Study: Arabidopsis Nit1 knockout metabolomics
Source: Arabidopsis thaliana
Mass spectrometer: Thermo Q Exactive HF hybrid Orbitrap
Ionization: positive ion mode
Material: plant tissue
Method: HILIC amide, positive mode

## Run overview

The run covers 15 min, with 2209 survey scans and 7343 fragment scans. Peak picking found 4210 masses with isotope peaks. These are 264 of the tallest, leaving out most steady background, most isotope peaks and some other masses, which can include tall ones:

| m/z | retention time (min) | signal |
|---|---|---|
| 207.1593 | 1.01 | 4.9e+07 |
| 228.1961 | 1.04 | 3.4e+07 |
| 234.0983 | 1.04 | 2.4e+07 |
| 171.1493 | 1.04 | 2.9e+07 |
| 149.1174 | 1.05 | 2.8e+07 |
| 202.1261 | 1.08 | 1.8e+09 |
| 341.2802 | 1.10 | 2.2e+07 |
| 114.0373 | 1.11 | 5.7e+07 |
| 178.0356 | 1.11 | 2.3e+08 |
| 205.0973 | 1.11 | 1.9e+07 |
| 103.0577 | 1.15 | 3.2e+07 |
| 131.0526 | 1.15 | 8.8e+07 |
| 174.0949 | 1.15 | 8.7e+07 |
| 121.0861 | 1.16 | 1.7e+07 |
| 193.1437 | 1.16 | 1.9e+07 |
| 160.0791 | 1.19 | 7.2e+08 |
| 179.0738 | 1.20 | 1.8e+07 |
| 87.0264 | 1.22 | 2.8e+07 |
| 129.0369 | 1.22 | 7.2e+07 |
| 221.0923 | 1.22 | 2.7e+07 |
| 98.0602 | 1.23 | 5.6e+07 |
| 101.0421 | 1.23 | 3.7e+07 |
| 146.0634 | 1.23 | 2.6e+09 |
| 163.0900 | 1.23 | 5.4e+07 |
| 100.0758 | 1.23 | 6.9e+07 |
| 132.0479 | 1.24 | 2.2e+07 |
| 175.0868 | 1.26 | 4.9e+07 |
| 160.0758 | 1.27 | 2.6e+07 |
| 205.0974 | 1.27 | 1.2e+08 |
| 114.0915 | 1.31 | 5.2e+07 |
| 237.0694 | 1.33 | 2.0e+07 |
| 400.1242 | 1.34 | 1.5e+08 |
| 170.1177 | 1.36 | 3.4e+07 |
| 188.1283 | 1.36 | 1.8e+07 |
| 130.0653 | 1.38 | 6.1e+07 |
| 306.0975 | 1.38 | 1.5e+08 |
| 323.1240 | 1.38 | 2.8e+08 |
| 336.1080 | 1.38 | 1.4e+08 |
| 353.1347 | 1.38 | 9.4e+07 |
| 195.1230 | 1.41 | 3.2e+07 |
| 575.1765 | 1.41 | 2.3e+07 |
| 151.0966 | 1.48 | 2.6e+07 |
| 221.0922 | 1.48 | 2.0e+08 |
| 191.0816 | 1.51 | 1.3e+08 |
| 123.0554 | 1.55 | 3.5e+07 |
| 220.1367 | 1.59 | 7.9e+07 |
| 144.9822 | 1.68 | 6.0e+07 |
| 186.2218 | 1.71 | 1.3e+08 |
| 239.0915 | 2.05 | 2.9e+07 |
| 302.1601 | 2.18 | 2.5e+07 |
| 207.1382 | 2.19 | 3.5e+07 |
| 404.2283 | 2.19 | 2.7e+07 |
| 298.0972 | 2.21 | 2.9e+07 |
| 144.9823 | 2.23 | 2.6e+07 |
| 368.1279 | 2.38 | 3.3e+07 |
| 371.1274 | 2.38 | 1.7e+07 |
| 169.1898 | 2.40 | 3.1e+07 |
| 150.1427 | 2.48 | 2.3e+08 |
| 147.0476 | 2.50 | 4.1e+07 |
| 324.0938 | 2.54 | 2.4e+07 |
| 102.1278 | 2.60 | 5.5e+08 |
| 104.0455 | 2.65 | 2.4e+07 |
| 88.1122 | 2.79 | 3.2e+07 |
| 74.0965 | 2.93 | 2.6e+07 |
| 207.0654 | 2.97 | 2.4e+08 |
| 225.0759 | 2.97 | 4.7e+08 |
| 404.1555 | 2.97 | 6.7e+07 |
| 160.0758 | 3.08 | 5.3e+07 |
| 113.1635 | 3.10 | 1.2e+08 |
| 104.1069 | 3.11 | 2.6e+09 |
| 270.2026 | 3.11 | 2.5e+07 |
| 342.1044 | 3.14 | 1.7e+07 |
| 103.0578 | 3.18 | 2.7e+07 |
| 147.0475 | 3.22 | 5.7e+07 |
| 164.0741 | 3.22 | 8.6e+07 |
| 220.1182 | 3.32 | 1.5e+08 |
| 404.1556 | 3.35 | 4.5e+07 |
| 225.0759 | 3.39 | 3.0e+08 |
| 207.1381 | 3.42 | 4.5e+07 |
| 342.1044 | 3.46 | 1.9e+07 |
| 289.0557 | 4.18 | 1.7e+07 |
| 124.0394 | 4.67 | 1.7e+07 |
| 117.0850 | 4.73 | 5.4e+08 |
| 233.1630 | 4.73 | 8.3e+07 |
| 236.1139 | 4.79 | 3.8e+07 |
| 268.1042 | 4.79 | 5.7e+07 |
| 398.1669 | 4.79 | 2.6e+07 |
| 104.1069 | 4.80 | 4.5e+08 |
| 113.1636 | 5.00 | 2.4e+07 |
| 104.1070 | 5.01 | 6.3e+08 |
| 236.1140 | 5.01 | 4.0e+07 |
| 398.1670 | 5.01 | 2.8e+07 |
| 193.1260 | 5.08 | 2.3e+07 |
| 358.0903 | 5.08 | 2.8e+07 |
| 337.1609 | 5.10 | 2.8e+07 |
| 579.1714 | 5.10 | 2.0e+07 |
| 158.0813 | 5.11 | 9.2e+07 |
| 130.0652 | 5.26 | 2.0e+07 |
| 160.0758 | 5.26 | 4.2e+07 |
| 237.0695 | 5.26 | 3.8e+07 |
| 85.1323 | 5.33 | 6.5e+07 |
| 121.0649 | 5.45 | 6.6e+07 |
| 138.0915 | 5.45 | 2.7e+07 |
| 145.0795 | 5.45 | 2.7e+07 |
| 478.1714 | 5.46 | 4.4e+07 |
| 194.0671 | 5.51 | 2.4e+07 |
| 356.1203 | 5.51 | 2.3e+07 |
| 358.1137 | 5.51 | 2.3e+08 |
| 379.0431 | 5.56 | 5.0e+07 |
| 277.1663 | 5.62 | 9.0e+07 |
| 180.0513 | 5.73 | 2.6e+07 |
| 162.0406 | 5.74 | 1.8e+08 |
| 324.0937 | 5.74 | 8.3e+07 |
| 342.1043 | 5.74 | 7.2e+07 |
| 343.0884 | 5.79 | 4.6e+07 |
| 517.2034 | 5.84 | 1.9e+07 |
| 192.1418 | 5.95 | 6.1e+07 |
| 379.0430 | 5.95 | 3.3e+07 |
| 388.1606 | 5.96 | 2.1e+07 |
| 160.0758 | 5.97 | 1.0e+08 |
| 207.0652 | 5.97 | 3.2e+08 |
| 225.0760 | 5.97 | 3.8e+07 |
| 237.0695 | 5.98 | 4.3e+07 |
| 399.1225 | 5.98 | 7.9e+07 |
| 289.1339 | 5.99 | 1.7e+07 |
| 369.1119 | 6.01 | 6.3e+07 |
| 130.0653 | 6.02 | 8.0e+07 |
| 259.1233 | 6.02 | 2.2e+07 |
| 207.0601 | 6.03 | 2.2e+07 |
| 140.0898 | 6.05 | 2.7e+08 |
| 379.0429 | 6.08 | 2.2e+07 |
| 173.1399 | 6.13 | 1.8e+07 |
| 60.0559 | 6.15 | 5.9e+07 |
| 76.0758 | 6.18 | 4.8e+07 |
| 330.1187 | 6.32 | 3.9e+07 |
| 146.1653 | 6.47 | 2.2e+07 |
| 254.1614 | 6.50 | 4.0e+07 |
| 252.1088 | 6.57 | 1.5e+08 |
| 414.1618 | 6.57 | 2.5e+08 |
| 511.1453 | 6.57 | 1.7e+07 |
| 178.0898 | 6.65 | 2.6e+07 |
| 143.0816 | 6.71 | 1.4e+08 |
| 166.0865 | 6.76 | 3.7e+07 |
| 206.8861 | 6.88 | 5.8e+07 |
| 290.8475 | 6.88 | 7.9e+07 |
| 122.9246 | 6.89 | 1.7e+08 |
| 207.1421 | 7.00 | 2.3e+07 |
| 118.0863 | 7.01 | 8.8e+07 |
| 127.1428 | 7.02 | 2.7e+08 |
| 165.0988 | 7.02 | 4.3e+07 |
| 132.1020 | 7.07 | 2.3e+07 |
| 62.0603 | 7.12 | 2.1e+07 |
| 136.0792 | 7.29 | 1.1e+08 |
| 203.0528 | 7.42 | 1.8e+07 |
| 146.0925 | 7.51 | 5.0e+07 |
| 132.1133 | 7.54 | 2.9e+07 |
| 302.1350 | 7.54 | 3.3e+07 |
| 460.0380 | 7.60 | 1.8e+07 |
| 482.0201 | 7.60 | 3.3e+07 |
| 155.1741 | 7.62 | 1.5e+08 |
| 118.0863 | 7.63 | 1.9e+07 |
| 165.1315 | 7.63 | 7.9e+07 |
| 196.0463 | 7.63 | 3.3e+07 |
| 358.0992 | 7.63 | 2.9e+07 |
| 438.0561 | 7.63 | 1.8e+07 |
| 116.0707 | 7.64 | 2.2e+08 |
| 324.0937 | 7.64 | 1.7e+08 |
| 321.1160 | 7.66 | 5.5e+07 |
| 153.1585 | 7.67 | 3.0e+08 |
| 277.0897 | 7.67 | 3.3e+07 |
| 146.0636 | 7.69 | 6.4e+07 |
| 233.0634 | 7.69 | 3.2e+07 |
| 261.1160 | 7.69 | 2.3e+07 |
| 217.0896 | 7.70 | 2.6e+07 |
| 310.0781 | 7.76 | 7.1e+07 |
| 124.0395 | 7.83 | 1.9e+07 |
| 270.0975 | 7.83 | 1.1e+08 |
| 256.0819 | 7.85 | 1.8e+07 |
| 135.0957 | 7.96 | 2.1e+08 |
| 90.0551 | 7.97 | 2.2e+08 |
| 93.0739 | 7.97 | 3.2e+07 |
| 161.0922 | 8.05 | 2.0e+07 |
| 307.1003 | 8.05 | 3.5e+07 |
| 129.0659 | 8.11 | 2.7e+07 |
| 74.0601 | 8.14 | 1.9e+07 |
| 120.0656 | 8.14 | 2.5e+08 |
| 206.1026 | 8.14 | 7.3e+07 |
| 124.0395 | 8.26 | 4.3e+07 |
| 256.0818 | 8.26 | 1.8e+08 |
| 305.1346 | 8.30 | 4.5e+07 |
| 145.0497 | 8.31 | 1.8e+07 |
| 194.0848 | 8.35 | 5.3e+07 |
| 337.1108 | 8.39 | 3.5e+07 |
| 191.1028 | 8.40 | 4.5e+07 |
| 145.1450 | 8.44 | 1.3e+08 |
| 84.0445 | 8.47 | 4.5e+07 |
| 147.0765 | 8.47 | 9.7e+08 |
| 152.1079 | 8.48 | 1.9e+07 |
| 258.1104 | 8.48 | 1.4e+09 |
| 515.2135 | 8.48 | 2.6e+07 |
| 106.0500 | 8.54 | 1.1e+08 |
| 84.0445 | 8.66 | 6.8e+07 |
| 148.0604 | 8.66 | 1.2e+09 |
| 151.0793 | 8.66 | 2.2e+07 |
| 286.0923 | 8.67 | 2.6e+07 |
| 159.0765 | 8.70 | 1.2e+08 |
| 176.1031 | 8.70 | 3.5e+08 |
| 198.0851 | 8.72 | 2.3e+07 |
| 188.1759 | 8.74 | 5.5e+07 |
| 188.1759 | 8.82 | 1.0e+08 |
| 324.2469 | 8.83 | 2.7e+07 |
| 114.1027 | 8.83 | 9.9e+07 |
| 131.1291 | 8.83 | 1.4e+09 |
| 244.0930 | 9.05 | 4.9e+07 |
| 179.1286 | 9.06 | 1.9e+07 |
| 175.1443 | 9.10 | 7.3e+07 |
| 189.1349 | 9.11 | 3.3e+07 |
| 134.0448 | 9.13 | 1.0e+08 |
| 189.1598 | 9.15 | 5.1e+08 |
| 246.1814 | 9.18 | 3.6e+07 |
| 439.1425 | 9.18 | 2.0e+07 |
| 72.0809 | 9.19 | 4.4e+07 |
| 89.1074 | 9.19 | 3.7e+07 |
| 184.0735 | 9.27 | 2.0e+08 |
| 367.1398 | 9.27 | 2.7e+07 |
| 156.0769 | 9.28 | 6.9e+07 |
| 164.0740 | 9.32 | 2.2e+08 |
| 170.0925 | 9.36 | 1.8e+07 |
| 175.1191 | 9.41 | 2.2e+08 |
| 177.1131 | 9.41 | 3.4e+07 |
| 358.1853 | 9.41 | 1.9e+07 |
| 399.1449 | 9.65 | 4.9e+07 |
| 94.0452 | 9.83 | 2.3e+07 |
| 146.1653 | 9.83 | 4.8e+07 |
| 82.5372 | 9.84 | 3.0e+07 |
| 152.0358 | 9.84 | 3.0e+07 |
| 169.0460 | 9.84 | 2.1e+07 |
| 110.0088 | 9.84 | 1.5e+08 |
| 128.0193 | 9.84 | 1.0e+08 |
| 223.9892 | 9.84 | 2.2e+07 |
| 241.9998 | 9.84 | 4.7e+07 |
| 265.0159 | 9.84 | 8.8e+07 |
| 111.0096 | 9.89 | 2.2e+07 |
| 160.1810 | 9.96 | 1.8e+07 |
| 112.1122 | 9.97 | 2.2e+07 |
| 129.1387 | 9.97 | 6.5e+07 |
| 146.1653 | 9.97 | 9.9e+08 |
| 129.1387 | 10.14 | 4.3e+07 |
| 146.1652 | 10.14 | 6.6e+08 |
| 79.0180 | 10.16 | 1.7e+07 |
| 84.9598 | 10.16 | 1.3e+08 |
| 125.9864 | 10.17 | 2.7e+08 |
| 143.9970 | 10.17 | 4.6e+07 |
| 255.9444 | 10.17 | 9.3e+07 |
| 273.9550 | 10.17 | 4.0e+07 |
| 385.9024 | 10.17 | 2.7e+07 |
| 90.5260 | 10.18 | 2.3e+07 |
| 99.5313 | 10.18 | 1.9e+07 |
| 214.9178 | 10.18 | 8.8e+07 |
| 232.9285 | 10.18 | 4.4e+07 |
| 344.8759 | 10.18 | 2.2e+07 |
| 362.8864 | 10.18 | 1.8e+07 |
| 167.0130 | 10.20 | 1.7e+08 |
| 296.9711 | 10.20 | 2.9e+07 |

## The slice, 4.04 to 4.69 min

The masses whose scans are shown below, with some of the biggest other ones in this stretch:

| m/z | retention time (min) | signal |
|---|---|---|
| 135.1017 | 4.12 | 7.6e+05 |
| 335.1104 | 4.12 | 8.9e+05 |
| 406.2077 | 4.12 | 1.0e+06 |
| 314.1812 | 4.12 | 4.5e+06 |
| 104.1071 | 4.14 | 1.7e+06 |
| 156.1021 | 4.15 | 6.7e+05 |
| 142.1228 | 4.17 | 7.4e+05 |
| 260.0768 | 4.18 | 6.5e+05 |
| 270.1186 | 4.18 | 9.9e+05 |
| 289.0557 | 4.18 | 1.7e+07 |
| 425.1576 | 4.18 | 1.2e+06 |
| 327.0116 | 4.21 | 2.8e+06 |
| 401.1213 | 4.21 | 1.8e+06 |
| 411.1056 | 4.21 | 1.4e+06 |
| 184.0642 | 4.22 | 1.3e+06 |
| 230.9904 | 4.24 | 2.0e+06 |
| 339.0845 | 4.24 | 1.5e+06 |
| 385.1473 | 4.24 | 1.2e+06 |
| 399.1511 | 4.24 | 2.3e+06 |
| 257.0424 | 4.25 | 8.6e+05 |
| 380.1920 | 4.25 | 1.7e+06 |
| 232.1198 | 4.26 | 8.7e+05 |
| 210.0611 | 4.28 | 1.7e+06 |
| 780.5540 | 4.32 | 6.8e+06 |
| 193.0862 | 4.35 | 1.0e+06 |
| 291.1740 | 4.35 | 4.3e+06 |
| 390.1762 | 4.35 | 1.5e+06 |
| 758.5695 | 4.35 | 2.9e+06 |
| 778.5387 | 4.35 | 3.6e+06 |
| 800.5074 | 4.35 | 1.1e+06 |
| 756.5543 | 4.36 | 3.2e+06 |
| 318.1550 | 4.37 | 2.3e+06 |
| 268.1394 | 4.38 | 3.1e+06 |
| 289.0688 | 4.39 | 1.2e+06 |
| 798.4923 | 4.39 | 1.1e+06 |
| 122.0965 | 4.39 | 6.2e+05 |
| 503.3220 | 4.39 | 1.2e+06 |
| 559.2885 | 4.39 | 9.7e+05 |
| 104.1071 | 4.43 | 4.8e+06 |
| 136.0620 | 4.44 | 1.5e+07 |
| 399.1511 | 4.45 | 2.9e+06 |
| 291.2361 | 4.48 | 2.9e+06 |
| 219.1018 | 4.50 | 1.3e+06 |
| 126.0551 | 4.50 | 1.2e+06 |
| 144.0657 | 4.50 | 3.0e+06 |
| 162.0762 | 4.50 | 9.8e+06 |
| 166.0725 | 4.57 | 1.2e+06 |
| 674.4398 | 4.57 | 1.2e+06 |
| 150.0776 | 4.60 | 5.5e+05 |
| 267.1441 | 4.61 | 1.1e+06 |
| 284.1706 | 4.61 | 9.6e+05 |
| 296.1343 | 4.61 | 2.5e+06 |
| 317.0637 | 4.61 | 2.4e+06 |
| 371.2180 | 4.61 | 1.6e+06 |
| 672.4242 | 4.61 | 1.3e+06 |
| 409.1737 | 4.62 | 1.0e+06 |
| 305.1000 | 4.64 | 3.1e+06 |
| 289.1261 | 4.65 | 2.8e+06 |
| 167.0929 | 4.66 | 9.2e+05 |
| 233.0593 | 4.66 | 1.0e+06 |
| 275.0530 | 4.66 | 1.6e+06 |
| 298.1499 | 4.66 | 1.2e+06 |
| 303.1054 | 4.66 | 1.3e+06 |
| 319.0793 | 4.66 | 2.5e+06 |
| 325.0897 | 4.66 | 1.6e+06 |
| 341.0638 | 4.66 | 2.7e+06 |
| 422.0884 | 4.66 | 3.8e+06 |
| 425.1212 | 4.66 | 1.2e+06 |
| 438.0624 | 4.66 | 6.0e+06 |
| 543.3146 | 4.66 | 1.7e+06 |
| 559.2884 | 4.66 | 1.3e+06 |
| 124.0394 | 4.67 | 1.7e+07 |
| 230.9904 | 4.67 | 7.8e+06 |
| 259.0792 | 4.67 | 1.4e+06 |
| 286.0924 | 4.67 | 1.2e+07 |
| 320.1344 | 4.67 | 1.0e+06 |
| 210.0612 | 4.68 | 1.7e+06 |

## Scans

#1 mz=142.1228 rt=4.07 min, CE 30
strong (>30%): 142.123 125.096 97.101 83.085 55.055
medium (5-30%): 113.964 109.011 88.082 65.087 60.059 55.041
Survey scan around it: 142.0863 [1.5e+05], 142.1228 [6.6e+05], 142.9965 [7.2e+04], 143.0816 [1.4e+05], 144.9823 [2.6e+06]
The ion is C8H16NO+. Confidence 1.00.
Peak formulas, by exact mass: 142.123: precursor; 125.096: C8H13O+ loss of NH3; 97.101: C7H13+ loss of CH3NO; 83.085: C6H11+ loss of C2H5NO; 55.055: C4H7+ loss of C4H9NO

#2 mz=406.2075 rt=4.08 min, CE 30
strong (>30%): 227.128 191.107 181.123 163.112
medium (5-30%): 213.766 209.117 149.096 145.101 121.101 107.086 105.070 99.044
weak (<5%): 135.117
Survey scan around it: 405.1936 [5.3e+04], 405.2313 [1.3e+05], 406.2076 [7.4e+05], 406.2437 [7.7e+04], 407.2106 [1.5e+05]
C18H32NO9+; most likely C18H28O9 as [M+NH4]+. No structure assigned. Confidence 0.99.
Structure candidates for C18H28O9 [M+NH4]+, most likely first: 12:4+3O fatty acyl hexoside, O=C(O)CC1CCC(=O)C1CC=CCCOC1OC(CO)C(O)C(O)C1O (0.06); CC=CC(CC1C(=O)CCC1CC(=O)O)OC1OC(CO)C(O)C(O)C1O (0.05); not listed (0.89)
Peak formulas, by exact mass: 227.128: C12H19O4+ loss of C6H13NO5; 209.117: C12H17O3+ loss of C6H15NO6; 191.107: C12H15O2+; 181.123: C11H17O2+; 163.112: C11H15O+; 149.096: C10H13O+; 145.101: C11H13+; 135.117: C10H15+; 121.101: C9H13+; 107.086: C8H11+; 105.070: C8H9+; 99.044: C5H7O2+

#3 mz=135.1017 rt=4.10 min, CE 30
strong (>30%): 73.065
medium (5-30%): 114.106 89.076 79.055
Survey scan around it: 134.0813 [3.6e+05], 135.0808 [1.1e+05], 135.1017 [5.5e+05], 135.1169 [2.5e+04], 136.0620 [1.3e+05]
The ion is C6H15O3+. Confidence 1.00. Class: Organooxygen compounds. Possibly formed in the source.
Peak formulas, by exact mass: 73.065: C4H9O+ loss of C2H6O2

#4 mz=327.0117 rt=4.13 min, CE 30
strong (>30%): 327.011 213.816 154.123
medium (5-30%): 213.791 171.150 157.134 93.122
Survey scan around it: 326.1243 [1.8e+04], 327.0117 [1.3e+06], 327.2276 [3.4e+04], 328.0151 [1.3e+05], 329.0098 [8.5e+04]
The ion is C11H12KO9+. Another ion of the same compound would help confirm this.

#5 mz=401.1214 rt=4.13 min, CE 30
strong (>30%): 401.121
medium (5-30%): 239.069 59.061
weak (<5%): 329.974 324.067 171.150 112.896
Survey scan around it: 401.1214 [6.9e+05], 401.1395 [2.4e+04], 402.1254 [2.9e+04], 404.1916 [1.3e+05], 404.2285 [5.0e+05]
Ion formula probably C19H22NaO8+. This scan alone may not settle the call.

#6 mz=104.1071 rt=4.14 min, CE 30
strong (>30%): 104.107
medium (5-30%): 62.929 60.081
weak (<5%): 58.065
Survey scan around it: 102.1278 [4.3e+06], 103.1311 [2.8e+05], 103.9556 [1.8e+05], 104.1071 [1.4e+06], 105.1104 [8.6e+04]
Likely Choline, C[N+](C)(C)CCO (C5H14NO, [M]+). Confidence 0.81. Class: Organonitrogen compounds.
Structure candidates for C5H14NO [M]+, most likely first: Choline, C[N+](C)(C)CCO (0.81); not listed (0.19)
Peak formulas, by exact mass: 104.107: precursor; 60.081: C3H10N+ protonated trimethylamine; 58.065: C3H8N+ dimethyliminium

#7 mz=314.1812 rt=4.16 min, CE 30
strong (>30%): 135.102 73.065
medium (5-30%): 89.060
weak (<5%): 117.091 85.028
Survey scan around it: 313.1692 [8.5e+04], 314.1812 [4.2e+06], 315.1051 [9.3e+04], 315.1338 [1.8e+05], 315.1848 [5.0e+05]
C12H28NO8+; most likely C12H24O8 as [M+NH4]+. No structure assigned. Confidence 1.00. Class: Organooxygen compounds.
Structure candidates for C12H24O8 [M+NH4]+, most likely first: CCOCCOCCOC1OC(CO)C(O)C(O)C1O (in silico) (0.18); not listed (0.82)
Peak formulas, by exact mass: 135.102: C6H15O3+ loss of C6H13NO5; 117.091: C6H13O2+ loss of C6H15NO6; 89.060: C4H9O2+; 85.028: C4H5O2+; 73.065: C4H9O+

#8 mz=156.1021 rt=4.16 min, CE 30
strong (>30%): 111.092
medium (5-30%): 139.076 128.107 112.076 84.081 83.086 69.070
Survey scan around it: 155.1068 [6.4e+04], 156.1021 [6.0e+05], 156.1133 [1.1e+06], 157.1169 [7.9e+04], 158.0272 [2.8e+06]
The ion is C8H14NO2+. Some main peaks are unassigned, so the spectrum may be mixed. The spectrum may be mixed.

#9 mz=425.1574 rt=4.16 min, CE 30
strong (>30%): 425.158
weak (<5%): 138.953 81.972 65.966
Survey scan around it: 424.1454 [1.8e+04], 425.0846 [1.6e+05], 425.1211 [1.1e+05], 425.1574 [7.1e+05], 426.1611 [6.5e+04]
The ion is C19H30KO8+. Another ion of the same compound would help confirm this.

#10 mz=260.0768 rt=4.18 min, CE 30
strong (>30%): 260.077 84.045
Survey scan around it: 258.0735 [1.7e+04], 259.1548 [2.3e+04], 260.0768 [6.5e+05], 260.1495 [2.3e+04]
The ion is C10H14NO7+. Confidence 0.97.
Peak formulas, by exact mass: 260.077: precursor; 84.045: C4H6NO+ loss of C6H8O6

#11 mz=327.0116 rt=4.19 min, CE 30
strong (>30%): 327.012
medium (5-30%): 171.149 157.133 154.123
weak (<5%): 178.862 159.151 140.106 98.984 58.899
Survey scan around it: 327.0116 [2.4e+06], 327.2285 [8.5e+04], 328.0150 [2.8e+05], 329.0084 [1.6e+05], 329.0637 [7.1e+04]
The ion is C11H12KO9+. Another ion of the same compound would help confirm this.

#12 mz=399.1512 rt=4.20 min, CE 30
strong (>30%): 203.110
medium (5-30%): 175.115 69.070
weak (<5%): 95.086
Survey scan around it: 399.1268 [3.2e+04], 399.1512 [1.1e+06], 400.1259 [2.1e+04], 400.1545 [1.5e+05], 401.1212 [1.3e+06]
Ion formula probably C16H31O7S2+. Confidence 0.51.
Peak formulas, by exact mass: 203.110: C10H19O2S+ loss of C6H12O5S; 175.115: C9H19OS+; 95.086: C7H11+; 69.070: C5H9+

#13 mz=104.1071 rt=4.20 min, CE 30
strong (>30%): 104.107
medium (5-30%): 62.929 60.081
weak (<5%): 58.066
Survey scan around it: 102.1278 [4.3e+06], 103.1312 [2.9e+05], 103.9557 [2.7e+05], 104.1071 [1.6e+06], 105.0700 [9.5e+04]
Likely Choline, C[N+](C)(C)CCO (C5H14NO, [M]+). Confidence 0.81. Class: Organonitrogen compounds.
Structure candidates for C5H14NO [M]+, most likely first: Choline, C[N+](C)(C)CCO (0.81); not listed (0.19)
Peak formulas, by exact mass: 104.107: precursor; 60.081: C3H10N+ protonated trimethylamine; 58.066: C3H8N+ dimethyliminium

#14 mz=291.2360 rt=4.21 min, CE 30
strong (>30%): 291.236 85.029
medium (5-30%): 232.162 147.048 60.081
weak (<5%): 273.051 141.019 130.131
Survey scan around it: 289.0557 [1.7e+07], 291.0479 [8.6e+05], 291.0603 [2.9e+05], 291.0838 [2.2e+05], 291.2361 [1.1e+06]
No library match. Formula: undetermined. By mass alone: 85.029 C4H5O2+, 60.081 C3H10N+. The spectrum may be mixed.

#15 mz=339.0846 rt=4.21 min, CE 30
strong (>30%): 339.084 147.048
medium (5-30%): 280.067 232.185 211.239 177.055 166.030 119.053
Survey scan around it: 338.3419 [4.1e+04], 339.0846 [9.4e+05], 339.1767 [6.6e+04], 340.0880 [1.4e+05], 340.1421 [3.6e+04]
The ion is C14H20KO7+. Another ion of the same compound would help confirm this.

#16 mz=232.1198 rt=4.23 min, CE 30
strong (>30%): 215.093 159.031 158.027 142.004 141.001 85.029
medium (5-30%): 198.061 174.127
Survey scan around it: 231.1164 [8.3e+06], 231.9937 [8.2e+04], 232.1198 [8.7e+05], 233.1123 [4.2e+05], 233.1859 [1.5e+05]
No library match. Formula: undetermined. Precursor loses NH3 to 215.093. By mass alone: 85.029 C4H5O2+.

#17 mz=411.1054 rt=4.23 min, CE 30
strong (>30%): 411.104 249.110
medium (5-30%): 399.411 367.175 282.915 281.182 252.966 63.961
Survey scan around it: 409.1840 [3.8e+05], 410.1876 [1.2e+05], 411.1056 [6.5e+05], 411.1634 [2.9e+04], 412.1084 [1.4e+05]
The ion is C17H24KO9+. Another ion of the same compound would help confirm this.

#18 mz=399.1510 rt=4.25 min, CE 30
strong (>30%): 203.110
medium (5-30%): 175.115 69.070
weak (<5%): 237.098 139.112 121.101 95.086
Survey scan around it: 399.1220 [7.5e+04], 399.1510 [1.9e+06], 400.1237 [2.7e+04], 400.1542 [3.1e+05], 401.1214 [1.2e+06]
Ion formula probably C16H31O7S2+. Confidence 0.51.
Peak formulas, by exact mass: 237.098: C10H21O2S2+ loss of C6H10O5; 203.110: C10H19O2S+ loss of C6H12O5S; 175.115: C9H19OS+; 139.112: C9H15O+; 121.101: C9H13+; 95.086: C7H11+; 69.070: C5H9+

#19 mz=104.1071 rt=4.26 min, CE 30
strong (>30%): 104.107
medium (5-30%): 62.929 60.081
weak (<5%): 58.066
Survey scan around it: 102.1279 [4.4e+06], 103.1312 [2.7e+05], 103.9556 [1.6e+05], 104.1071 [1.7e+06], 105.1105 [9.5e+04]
Likely Choline, C[N+](C)(C)CCO (C5H14NO, [M]+). Confidence 0.81. Class: Organonitrogen compounds.
Structure candidates for C5H14NO [M]+, most likely first: Choline, C[N+](C)(C)CCO (0.81); not listed (0.19)
Peak formulas, by exact mass: 104.107: precursor; 60.081: C3H10N+ protonated trimethylamine; 58.066: C3H8N+ dimethyliminium

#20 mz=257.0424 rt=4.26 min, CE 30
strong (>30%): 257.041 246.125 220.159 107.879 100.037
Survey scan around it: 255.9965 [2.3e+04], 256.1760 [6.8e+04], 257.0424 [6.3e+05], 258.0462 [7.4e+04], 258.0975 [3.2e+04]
The ion is C9H14KO6+. Another ion of the same compound would help confirm this.

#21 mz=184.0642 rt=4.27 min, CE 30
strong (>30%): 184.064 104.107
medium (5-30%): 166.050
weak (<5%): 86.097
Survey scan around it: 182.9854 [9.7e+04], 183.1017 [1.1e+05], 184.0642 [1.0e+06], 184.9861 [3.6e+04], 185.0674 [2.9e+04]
Ion formula probably C5H14NO4S+. Confidence 0.67. Class: Organic sulfuric acids and derivatives.
Structure candidates for C5H13NO4S [M+H]+, most likely first: choline sulfate, C[N+](C)(C)CCOS(=O)(=O)[O-] (0.27); CCCNCCOS(=O)(=O)O (in silico) (0.09); not listed (0.64)
Peak formulas, by exact mass: 184.064: precursor; 104.107: C5H14NO+ loss of SO3; 86.097: C5H12N+ loss of H2O4S

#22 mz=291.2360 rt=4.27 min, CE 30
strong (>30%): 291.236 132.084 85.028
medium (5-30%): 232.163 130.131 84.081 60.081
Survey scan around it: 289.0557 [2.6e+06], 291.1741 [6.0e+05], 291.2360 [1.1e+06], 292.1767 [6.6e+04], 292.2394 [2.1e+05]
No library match. Formula: undetermined. Precursor loses C3H9N to 232.163. By mass alone: 85.028 C4H5O2+, 84.081 C5H10N+, 60.081 C3H10N+.

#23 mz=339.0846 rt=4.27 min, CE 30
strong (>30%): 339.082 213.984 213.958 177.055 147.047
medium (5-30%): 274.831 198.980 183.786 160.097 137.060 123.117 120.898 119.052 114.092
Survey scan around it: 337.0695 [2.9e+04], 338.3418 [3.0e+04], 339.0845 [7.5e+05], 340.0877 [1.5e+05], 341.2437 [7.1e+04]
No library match. Formula: undetermined. By mass alone: 160.097 C7H14NO3+, 137.060 C8H9O2+, 123.117 C9H15+, 114.092 C6H12NO+.

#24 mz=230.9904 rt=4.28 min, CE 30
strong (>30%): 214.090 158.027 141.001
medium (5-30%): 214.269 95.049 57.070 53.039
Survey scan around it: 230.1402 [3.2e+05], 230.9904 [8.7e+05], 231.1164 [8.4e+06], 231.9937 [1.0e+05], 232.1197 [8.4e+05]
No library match. Formula: undetermined. The spectrum may be mixed.

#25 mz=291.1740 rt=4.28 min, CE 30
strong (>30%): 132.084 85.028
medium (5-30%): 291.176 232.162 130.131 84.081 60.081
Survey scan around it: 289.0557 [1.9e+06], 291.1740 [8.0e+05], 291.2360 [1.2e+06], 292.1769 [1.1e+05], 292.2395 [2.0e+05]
C13H27N2O3S+; most likely C13H26N2O3S as [M+H]+. No structure assigned. Confidence 0.93. Class: Carboxylic acids and derivatives. This scan alone may not settle the call. The spectrum may be mixed.
Peak formulas, by exact mass: 291.176: precursor; 132.084: C6H14NS+ loss of C7H13NO3; 85.028: C4H5O2+; 84.081: C5H10N+; 60.081: C3H10N+

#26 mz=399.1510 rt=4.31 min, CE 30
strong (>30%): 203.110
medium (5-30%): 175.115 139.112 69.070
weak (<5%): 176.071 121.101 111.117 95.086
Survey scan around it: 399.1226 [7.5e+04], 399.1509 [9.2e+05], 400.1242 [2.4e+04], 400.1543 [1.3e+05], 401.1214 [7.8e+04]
Ion formula probably C16H31O7S2+. Confidence 0.51.
Peak formulas, by exact mass: 203.110: C10H19O2S+ loss of C6H12O5S; 175.115: C9H19OS+; 139.112: C9H15O+; 121.101: C9H13+; 111.117: C8H15+; 95.086: C7H11+; 69.070: C5H9+

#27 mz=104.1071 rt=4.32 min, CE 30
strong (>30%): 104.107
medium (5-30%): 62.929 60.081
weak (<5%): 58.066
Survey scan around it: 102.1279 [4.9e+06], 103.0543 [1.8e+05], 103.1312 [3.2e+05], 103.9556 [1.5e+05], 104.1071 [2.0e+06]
Likely Choline, C[N+](C)(C)CCO (C5H14NO, [M]+). Confidence 0.81.
Structure candidates for C5H14NO [M]+, most likely first: Choline, C[N+](C)(C)CCO (0.81); not listed (0.19)
Peak formulas, by exact mass: 104.107: precursor; 60.081: C3H10N+ protonated trimethylamine; 58.066: C3H8N+ dimethyliminium

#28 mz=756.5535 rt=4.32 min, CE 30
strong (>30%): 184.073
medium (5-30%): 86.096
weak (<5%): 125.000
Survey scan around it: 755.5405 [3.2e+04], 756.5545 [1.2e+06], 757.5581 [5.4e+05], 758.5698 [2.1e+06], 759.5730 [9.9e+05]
C42H79NO8P+; most likely C42H78NO8P as [M+H]+. No structure assigned. Confidence 0.93. Class: Glycerophospholipids.
Peak formulas, by exact mass: 184.073: C5H15NO4P+; 125.000: C2H6O4P+; 86.096: C5H12N+

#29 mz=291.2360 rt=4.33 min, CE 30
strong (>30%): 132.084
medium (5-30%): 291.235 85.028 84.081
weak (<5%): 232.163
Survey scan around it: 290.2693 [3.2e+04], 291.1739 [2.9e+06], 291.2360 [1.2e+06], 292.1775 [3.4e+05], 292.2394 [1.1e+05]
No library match. Formula: undetermined. By mass alone: 85.028 C4H5O2+, 84.081 C5H10N+. The spectrum may be mixed.

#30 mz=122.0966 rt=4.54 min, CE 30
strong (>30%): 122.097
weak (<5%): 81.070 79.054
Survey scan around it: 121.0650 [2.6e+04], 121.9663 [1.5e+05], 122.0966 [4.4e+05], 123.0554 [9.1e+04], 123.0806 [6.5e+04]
The ion is C8H12N+. This scan alone may not settle the call. Confidence 0.98.
Peak formulas, by exact mass: 122.097: precursor; 81.070: C6H9+ loss of C2H3N; 79.054: C6H7+ loss of C2H5N

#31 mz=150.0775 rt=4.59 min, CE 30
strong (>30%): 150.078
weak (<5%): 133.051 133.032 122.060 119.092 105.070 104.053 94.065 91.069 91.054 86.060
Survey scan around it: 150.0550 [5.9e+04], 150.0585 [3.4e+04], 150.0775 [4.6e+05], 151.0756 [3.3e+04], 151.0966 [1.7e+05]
C6H8N5+; most likely C6H7N5 as [M+H]+. No structure assigned.

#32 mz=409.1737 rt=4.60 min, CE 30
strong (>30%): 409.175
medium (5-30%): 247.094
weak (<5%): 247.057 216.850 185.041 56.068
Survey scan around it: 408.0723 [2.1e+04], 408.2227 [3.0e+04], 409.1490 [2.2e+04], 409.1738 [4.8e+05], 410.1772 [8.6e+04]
C18H30KN2O6+; most likely C18H30N2O6 as [M+K]+. No structure assigned. Another ion of the same compound would help confirm this. Confidence 0.75.
Peak formulas, by exact mass: 409.175: precursor; 247.094: C9H20KO5+ loss of C9H10N2O

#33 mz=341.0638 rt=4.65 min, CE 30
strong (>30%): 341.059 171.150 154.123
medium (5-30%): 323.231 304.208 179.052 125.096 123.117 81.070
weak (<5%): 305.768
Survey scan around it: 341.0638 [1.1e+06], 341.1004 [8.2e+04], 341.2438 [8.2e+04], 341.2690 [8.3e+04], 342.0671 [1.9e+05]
The ion is C13H18KO8+. Another ion of the same compound would help confirm this. Some main peaks are unassigned, so the spectrum may be mixed.

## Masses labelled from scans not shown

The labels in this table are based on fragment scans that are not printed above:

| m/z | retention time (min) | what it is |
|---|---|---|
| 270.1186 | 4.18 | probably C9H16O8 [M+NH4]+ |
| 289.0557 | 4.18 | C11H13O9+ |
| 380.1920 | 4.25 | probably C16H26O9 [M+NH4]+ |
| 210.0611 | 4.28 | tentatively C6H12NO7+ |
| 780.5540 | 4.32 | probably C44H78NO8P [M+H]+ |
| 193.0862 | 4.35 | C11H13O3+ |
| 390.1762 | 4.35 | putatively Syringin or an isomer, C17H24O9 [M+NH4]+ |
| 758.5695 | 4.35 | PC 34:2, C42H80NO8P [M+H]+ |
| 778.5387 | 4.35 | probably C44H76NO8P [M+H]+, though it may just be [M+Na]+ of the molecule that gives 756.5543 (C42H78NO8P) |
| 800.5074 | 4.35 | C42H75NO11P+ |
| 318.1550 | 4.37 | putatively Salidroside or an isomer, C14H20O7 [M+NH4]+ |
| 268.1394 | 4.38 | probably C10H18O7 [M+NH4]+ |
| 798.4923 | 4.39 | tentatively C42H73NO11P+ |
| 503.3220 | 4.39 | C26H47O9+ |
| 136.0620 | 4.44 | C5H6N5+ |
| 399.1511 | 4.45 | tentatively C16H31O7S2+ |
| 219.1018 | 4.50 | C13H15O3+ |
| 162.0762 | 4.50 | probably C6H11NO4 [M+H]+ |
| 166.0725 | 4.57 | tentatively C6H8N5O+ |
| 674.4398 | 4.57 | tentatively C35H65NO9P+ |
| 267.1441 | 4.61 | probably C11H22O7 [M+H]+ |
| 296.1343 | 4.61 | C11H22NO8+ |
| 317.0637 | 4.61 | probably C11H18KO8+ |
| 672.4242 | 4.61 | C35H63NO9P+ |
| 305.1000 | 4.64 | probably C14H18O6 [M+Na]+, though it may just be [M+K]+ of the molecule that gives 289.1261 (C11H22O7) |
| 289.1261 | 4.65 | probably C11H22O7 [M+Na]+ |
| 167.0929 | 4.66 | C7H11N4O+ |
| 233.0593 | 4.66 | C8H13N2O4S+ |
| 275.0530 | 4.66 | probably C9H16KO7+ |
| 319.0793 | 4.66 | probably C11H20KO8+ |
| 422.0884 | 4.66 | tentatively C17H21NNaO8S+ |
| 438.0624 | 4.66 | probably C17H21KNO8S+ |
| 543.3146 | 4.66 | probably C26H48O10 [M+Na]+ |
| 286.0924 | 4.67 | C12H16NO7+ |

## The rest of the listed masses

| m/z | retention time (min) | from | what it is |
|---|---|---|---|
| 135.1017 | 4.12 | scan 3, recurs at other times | C6H15O3+ (perhaps background, or a peak's tail) |
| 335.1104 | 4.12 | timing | probably [M+K]+ of the molecule that gives 314.1812 (C12H24O8) |
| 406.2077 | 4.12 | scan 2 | probably C18H28O9 [M+NH4]+ |
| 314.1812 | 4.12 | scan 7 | probably C12H24O8 [M+NH4]+ |
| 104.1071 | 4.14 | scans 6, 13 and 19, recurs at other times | likely Choline, C5H14NO [M]+ (perhaps background, or a peak's tail) |
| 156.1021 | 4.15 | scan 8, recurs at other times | probably C8H14NO2+ (the spectrum may be mixed) (perhaps background, or a peak's tail) |
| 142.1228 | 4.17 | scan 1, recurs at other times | C8H16NO+ (perhaps background, or a peak's tail) |
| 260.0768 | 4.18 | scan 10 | C10H14NO7+ |
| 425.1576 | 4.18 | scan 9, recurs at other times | probably C19H30KO8+ (perhaps background, or a peak's tail) |
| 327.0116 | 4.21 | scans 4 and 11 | probably C11H12KO9+ |
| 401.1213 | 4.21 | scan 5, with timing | tentatively C19H22NaO8+, though it may just be [M+K]+ of the molecule that gives 380.1920 (C16H26O9) |
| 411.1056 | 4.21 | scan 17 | probably C17H24KO9+ |
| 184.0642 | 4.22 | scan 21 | tentatively C5H14NO4S+ |
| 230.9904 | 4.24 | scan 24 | unknown |
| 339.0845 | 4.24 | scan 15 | probably C14H20KO7+ |
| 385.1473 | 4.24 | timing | probably [M+Na]+ of the molecule that gives 380.1920 (C16H26O9) |
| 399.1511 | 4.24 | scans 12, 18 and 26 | tentatively C16H31O7S2+ |
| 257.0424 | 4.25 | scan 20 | probably C9H14KO6+ |
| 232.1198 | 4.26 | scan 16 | unknown |
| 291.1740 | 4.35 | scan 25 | probably C13H26N2O3S [M+H]+ (the spectrum may be mixed) |
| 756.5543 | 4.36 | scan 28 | probably C42H78NO8P [M+H]+ |
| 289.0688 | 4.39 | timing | probably [M+K]+ of the molecule that gives 268.1394 (C10H18O7) |
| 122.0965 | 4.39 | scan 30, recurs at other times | probably C8H12N+ (perhaps background, or a peak's tail) |
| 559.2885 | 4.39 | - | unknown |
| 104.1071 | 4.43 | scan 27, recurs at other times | likely Choline, C5H14NO [M]+ (perhaps background, or a peak's tail) |
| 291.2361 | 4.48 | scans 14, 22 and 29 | unknown |
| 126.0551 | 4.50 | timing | probably [M+H-2H2O]+ of the molecule that gives 162.0762 (C6H11NO4) |
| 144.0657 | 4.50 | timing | probably [M+H-H2O]+ of the molecule that gives 162.0762 (C6H11NO4) |
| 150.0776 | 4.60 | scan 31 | probably C6H7N5 [M+H]+ |
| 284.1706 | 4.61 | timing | probably [M+NH4]+ of the molecule that gives 267.1441 (C11H22O7) |
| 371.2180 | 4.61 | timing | probably [M+H]+ of the molecule that gives 409.1737 (C18H30N2O6) |
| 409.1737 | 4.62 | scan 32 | probably C18H30N2O6 [M+K]+ |
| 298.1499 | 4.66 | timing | probably [M+NH4]+ of the molecule that gives 319.0793 (C11H20O8) |
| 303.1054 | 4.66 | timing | probably [M+Na]+ of the molecule that gives 319.0793 (C11H20O8) |
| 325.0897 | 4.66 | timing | probably [M+Na]+ of the molecule that gives 341.0638 (C13H18O8) |
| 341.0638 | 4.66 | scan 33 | probably C13H18KO8+ (the spectrum may be mixed), which with 325.0897 and 320.1344 fits [M+K]+ of C13H18O8 |
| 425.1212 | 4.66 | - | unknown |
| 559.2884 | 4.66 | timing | probably [M+K]+ of the molecule that gives 543.3146 (C26H48O10) |
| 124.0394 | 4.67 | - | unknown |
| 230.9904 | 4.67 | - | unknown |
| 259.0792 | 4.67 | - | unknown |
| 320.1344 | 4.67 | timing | probably [M+NH4]+ of the molecule that gives 341.0638 (C13H18O8) |
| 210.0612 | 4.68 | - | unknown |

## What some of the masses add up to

- At 4.12 min, 2 masses probably come from one molecule, C12H24O8: 314.1812 [M+NH4]+ and 335.1104 [M+K]+.
- At 4.25 min, 2 masses probably come from one molecule, C16H26O9: 380.1920 [M+NH4]+ and 385.1473 [M+Na]+.
- At 4.38 min, 2 masses probably come from one molecule, C10H18O7: 268.1394 [M+NH4]+ and 289.0688 [M+K]+.
- At 4.50 min, 3 masses probably come from one molecule, C6H11NO4: 162.0762 [M+H]+, 144.0657 [M+H-H2O]+ and 126.0551 [M+H-2H2O]+.
- At 4.61 min, 2 masses probably come from one molecule, C11H22O7: 267.1441 [M+H]+ and 284.1706 [M+NH4]+.
- At 4.62 min, 2 masses probably come from one molecule, C18H30N2O6: 409.1737 [M+K]+ and 371.2180 [M+H]+.
- At 4.66 min, 2 masses probably come from one molecule, C26H48O10: 543.3146 [M+Na]+ and 559.2884 [M+K]+.
- At 4.66 min, 3 masses probably come from one molecule, C13H18O8: 341.0638 [M+K]+, 325.0897 [M+Na]+ and 320.1344 [M+NH4]+.
- At 4.66 min, 3 masses probably come from one molecule, C11H20O8: 319.0793 [M+K]+, 303.1054 [M+Na]+ and 298.1499 [M+NH4]+.